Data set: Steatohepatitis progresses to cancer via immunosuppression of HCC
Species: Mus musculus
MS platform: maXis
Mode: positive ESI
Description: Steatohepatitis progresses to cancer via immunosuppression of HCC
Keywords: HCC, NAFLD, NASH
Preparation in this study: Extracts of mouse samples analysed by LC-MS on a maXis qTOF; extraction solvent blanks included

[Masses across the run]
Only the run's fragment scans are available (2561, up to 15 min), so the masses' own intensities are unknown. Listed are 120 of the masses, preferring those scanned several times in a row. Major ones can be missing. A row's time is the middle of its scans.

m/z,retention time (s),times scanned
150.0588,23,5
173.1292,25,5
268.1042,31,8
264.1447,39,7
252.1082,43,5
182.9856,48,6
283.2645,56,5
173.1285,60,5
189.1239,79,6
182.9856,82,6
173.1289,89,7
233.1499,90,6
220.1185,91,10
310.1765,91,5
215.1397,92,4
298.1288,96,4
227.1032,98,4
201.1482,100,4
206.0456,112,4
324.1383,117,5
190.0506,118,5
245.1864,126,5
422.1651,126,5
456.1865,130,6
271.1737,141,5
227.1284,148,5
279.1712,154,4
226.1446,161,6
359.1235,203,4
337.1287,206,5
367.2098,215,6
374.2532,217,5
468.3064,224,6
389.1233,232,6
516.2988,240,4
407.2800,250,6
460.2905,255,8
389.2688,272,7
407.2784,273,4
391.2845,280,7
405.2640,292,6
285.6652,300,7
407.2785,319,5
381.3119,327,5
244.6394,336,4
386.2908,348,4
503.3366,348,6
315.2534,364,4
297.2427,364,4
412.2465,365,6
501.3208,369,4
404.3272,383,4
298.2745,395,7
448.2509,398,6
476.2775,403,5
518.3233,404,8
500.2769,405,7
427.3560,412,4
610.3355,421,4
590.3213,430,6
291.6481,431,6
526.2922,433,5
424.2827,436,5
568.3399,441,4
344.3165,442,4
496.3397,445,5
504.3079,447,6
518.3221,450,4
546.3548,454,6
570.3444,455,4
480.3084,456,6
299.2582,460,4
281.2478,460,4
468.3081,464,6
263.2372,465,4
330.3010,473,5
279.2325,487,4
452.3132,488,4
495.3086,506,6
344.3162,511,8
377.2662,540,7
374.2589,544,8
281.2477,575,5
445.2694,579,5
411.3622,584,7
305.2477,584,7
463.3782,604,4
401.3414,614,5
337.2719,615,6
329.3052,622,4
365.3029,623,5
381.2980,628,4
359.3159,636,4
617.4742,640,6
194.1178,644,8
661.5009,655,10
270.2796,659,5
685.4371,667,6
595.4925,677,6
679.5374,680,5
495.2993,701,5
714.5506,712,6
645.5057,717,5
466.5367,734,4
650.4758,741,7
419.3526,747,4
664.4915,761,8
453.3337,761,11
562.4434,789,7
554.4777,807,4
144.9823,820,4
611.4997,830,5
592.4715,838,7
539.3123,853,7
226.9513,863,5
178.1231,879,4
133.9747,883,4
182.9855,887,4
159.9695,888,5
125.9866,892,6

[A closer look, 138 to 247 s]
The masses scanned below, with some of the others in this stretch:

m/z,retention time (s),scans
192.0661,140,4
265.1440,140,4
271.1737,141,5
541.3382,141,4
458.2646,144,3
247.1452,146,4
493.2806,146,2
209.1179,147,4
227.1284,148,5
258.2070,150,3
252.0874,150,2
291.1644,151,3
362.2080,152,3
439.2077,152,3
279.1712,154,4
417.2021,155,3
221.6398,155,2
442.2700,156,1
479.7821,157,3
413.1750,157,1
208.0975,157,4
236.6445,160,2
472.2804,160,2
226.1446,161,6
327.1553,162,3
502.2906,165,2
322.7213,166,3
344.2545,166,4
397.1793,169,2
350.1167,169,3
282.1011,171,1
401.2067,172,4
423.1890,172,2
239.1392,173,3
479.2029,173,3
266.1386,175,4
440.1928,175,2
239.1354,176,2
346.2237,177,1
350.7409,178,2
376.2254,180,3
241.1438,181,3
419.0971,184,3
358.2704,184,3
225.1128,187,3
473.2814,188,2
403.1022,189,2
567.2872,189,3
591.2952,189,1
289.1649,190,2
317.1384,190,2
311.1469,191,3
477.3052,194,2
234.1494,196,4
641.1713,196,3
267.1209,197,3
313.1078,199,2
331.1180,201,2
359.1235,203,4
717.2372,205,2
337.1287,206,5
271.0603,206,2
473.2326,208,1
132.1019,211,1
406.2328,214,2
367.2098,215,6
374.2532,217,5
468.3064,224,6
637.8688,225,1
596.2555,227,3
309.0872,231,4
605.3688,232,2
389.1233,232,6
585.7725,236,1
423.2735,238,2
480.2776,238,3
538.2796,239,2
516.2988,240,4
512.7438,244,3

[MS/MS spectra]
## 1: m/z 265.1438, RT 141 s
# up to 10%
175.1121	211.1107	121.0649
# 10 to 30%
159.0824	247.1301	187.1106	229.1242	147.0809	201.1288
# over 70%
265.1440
Mass differences fit 2 H2O to 229.1242, CH2O2 + H2O to 201.1288.

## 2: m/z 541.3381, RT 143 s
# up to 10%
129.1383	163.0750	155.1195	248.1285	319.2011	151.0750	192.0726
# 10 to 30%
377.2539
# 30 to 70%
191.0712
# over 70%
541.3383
Likely formula C30H44N4O5 ([M+H]+, ion C30H45N4O5+).
Peak formulas, by exact mass:
  129.1383 C7H17N2+
  151.0750 C9H11O2+
  163.0750 C10H11O2+
  191.0712 C11H11O3+
  248.1285 C14H18NO3+
  319.2011 C18H27N2O3+
  377.2539 C20H33N4O3+
  541.3383 C30H45N4O5+ (precursor)

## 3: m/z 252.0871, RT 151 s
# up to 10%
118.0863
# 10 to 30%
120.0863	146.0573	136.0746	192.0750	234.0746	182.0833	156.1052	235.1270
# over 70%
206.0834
Tentative composition C12H14NO5+.

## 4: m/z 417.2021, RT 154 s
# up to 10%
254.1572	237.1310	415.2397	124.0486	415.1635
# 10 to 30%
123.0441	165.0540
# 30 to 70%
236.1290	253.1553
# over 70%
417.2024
Likely formula C22H28N2O6 ([M+H]+, ion C22H29N2O6+).
Candidates for C22H28N2O6 [M+H]+, with the chance of each:
  O=C(CCc1ccc(O)c(O)c1)NCCCCNC(=O)CCc1ccc(O)c(O)c1 (in silico), p=0.21
  O=C(CCc1ccc(O)cc1O)NCCCCNC(=O)CCc1ccc(O)cc1O, p=0.04
  other, p=0.75
Peak formulas, by exact mass:
  123.0441 C7H7O2+
  236.1290 C13H18NO3+
  253.1553 C13H21N2O3+
  417.2024 C22H29N2O6+ (precursor)

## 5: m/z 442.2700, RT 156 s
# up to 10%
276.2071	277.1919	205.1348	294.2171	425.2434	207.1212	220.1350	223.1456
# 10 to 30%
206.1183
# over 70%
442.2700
Likely formula C25H35N3O4 ([M+H]+, ion C25H36N3O4+). Class: Phenols.
Candidates for C25H35N3O4 [M+H]+, with the chance of each:
  NCCCCN(CCCNC(=O)CCc1ccc(O)cc1)C(=O)CCc1ccc(O)cc1 (in silico), p=0.11
  O=C(CCc1ccc(O)cc1)NCCCCNCCCNC(=O)CCc1ccc(O)cc1 (in silico), p=0.05
  other, p=0.84
Peak formulas, by exact mass:
  205.1348 C12H17N2O+
  206.1183 C12H16NO2+
  220.1350 C13H18NO2+
  223.1456 C12H19N2O2+
  276.2071 C16H26N3O+
  277.1919 C16H25N2O2+
  294.2171 C16H28N3O2+
  425.2434 C25H33N2O4+ loss of NH3
  442.2700 C25H36N3O4+ (precursor)

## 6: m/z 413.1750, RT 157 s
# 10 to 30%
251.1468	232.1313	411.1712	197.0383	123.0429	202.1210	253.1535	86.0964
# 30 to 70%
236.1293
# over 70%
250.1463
Small ions: 86.0964 C5H12N+. Often a marker: 86.0964 (leucine or isoleucine immonium); isomers are possible.

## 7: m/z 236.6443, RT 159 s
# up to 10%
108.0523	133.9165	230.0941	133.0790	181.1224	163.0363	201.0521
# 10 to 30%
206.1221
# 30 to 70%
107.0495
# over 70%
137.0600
No annotation.

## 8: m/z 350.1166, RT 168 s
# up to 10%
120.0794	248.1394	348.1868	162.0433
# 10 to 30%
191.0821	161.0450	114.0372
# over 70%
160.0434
Likely formula C16H19N3O4S ([M+H]+, ion C16H20N3O4S+).
Peak formulas, by exact mass:
  114.0372 C5H8NS+
  160.0434 C6H10NO2S+
  191.0821 C10H11N2O2+

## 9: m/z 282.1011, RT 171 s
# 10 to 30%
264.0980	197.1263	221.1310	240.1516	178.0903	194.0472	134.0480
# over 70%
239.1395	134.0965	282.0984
Small ions: 134.0965 C9H12N+.

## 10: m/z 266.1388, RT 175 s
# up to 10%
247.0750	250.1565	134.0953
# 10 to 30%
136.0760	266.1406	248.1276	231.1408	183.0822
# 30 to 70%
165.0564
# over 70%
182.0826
The ion is C14H20NO4+. Class: Carboxylic acids and derivatives.
Peak formulas, by exact mass:
  136.0760 C8H10NO+
  182.0826 C9H12NO3+ loss of C5H8O
  248.1276 C14H18NO3+ loss of H2O
  266.1406 C14H20NO4+ (precursor)

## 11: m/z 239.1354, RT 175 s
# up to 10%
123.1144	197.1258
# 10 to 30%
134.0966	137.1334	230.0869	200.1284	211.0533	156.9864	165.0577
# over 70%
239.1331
Mass differences fit C2H2O to 197.1258.

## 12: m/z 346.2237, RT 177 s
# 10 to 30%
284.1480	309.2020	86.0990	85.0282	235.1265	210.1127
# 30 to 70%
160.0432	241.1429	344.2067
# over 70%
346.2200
Lipid: CAR 10:1;O2 (C17H31NO6, [M+H]+).
Peak formulas, by exact mass:
  85.0282 C4H5O2+
  241.1429 C13H21O4+
  346.2200 C17H32NO6+ (precursor)

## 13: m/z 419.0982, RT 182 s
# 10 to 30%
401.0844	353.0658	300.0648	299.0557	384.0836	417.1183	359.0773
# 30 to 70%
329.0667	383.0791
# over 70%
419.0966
The ion is C20H19O10+. Class: Flavonoids.
Peak formulas, by exact mass:
  299.0557 C16H11O6+
  300.0648 C16H12O6+•
  329.0667 C17H13O7+ loss of C3H6O3
  353.0658 C19H13O7+
  359.0773 C18H15O8+ loss of C2H4O2
  383.0791 C20H15O8+ loss of 2 H2O
  419.0966 C20H19O10+ (precursor)

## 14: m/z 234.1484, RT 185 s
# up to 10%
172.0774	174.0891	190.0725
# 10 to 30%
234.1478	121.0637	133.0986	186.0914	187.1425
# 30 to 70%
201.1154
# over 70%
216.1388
The ion is C14H20NO2+.
Peak formulas, by exact mass:
  186.0914 C12H12NO+
  201.1154 C13H15NO+•
  216.1388 C14H18NO+ loss of H2O
  234.1478 C14H20NO2+ (precursor)

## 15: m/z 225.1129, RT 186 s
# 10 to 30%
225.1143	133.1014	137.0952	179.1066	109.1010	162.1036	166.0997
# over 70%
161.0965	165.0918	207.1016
The ion is C12H17O4+.
Peak formulas, by exact mass:
  109.1010 C8H13+
  133.1014 C10H13+ loss of C2H4O4
  161.0965 C11H13O+ loss of CH2O2 + H2O
  162.1036 C11H14O+•
  165.0918 C10H13O2+ loss of C2H4O2
  166.0997 C10H14O2+•
  179.1066 C11H15O2+ loss of CH2O2
  207.1016 C12H15O3+ loss of H2O
  225.1143 C12H17O4+ (precursor)

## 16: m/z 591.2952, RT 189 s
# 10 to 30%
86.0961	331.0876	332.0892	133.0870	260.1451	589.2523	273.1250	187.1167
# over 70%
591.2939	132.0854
Small ions: 86.0961 C5H12N+. Often a marker: 86.0961 (leucine or isoleucine immonium); isomers are possible.

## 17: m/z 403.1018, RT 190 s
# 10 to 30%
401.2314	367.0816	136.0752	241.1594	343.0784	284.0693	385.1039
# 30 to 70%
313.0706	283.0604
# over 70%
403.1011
Tentative composition C20H19O9+.

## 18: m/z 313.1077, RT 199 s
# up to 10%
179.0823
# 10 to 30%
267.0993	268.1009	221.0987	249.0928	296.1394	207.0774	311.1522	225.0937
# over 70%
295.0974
The ion is C18H17O5+.
Peak formulas, by exact mass:
  249.0928 C17H13O2+ loss of CH2O2 + H2O
  295.0974 C18H15O4+ loss of H2O

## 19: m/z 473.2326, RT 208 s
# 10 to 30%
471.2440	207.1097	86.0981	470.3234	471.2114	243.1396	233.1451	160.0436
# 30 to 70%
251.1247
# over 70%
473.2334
No confident match or formula.

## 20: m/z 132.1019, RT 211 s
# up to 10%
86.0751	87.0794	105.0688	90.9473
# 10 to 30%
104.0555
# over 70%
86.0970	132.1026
Likely formula C6H13NO2 ([M+H]+, ion C6H14NO2+). Class: Carboxylic acids and derivatives.
Candidates for C6H13NO2 [M+H]+, with the chance of each:
  Isoleucine, CCC(C)C(N)C(=O)O, p=0.18
  Leucine, CC(C)CC(N)C(=O)O, p=0.04
  other, p=0.78
Peak formulas, by exact mass:
  86.0970 C5H12N+ loss of CH2O2
  132.1026 C6H14NO2+ (precursor)

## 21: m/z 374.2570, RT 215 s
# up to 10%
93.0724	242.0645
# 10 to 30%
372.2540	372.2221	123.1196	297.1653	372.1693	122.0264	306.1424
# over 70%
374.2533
Unknown.

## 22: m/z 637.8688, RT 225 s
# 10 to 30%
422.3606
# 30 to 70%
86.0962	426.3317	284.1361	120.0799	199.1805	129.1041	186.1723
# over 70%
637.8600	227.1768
Small ions: 86.0962 C5H12N+. Often a marker: 86.0962 (leucine or isoleucine immonium); isomers are possible.

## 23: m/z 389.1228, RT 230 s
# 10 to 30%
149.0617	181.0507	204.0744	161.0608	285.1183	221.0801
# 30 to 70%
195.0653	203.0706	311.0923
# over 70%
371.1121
The ion is C20H21O8+.
Peak formulas, by exact mass:
  161.0608 C10H9O2+
  181.0507 C9H9O4+
  195.0653 C10H11O4+
  203.0706 C12H11O3+
  311.0923 C18H15O5+ loss of C2H6O3
  371.1121 C20H19O7+ loss of H2O

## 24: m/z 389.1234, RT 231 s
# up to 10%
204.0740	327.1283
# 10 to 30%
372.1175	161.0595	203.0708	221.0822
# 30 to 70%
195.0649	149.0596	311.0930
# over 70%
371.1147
The ion is C20H21O8+.
Peak formulas, by exact mass:
  149.0596 C9H9O2+
  161.0595 C10H9O2+
  195.0649 C10H11O4+
  203.0708 C12H11O3+
  221.0822 C12H13O4+
  311.0930 C18H15O5+ loss of C2H6O3
  371.1147 C20H19O7+ loss of H2O

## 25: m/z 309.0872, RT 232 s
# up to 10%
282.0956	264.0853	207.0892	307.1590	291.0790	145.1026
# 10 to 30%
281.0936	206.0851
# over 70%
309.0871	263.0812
Likely formula C17H12N2O4 ([M+H]+, ion C17H13N2O4+).
Candidates for C17H12N2O4 [M+H]+, with the chance of each:
  Flazin, O=C(O)c1cc2c([nH]c3ccccc32)c(-c2ccc(CO)o2)n1, p=0.47
  O=C1OCC2=C1C(c1ccccn1)c1cc3c(cc1N2)OCO3, p=0.04
  other, p=0.49
Peak formulas, by exact mass:
  206.0851 C14H10N2+•
  263.0812 C16H11N2O2+ loss of CH2O2
  281.0936 C16H13N2O3+ loss of CO
  309.0871 C17H13N2O4+ (precursor)

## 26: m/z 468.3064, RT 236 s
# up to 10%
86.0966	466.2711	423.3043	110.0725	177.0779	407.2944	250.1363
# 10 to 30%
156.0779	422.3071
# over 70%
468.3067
Tentative composition C24H42N3O6+. A better scan would help confirm this.

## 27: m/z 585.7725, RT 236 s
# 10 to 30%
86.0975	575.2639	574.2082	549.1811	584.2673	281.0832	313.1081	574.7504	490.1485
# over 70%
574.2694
Small ions: 86.0975 C5H12N+. Often a marker: 86.0975 (leucine or isoleucine immonium); isomers are possible.

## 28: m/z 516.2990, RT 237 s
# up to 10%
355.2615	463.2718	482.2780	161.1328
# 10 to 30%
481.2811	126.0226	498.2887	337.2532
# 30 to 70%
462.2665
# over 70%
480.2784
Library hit: taurohyocholic acid; C26H45NO7S; [M+H]+; CC(CCC(=O)NCCS(=O)(=O)O)C1CCC2C3C(O)C(O)C4CC(O)CCC4(C)C3CCC12C.
Peak formulas, by exact mass:
  126.0226 C2H8NO3S+
  337.2532 C24H33O+
  480.2784 C26H42NO5S+ loss of 2 H2O
  498.2887 C26H44NO6S+ loss of H2O

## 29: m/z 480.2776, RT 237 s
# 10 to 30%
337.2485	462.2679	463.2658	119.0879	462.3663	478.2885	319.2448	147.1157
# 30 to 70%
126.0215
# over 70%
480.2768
Tentative composition C26H42NO5S+. May be an in-source fragment.

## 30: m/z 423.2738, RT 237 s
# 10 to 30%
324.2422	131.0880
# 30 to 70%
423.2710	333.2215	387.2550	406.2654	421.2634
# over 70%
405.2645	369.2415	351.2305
Mass differences fit H2O to 405.2645, 2 H2O to 387.2550, 3 H2O to 369.2415.

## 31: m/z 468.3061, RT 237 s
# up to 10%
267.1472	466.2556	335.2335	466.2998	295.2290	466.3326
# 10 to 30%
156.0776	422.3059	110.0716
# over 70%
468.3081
Tentative composition C24H42N3O6+.

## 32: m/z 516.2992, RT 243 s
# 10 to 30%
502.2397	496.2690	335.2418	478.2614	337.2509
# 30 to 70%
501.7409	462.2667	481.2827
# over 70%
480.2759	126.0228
The ion is C26H46NO7S+. A better scan would help confirm this.

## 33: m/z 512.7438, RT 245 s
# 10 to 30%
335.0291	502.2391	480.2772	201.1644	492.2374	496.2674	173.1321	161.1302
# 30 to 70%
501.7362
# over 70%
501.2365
Small ions: 173.1321 C13H17+.

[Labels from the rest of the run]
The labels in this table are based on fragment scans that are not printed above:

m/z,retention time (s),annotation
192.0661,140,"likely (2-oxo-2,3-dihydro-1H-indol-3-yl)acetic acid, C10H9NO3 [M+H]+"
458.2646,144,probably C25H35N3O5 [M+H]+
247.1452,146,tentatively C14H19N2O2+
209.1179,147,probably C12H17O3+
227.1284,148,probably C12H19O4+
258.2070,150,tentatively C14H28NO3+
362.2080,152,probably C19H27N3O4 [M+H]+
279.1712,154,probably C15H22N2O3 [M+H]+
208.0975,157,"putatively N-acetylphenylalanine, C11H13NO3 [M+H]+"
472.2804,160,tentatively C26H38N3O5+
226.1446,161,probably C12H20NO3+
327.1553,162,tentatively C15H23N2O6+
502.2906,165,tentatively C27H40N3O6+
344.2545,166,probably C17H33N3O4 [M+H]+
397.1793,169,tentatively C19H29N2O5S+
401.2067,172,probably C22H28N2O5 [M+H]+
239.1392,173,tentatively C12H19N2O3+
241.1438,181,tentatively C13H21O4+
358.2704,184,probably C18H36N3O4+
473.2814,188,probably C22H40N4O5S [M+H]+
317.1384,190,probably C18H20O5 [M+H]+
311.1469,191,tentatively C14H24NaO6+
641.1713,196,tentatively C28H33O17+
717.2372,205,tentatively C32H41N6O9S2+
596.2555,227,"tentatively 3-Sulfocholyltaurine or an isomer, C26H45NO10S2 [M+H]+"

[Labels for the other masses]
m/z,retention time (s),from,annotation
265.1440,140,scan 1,unlabelled
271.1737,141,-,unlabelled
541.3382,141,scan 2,probably C30H44N4O5 [M+H]+
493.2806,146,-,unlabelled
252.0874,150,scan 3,tentatively C12H14NO5+
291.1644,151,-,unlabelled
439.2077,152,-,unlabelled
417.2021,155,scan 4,probably C22H28N2O6 [M+H]+
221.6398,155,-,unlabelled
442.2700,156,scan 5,probably C25H35N3O4 [M+H]+
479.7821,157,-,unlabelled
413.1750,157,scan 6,unlabelled
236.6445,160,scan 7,unlabelled
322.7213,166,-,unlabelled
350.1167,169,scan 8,probably C16H19N3O4S [M+H]+
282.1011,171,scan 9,unlabelled
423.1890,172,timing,probably [M+Na]+ of the molecule that gives 401.2067 (C22H28N2O5)
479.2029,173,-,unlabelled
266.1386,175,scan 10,C14H20NO4+
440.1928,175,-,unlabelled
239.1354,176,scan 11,unlabelled
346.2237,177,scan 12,"CAR 10:1;O2, C17H31NO6 [M+H]+"
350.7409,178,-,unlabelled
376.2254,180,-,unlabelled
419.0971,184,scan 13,C20H19O10+
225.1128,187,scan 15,C12H17O4+
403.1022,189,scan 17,tentatively C20H19O9+
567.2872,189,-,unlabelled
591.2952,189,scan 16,unlabelled
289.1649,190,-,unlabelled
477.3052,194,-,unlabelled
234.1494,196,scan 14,C14H20NO2+
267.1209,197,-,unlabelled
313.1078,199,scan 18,C18H17O5+
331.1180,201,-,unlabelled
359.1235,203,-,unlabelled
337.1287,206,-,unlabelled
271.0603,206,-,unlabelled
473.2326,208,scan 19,unlabelled
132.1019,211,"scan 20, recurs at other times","probably C6H13NO2 [M+H]+ (perhaps background, or a peak's tail)"
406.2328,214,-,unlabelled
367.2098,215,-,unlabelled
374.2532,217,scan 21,unlabelled
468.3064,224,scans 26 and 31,tentatively C24H42N3O6+
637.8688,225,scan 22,unlabelled
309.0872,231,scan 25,probably C17H12N2O4 [M+H]+
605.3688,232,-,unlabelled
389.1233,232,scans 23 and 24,C20H21O8+
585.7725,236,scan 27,unlabelled
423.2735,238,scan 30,unlabelled
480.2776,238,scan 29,tentatively C26H42NO5S+
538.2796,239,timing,probably [M+Na]+ of the molecule that gives 516.2988 (putatively taurohyocholic acid)
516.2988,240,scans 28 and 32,"putatively taurohyocholic acid, C26H45NO7S [M+H]+"
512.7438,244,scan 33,unlabelled

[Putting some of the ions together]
- At 172 s, 2 masses probably come from one molecule, C22H28N2O5: 401.2067 [M+H]+ and 423.1890 [M+Na]+.
- At 240 s, 2 masses probably come from one molecule, putatively taurohyocholic acid (C26H45NO7S): 516.2988 [M+H]+ and 538.2796 [M+Na]+.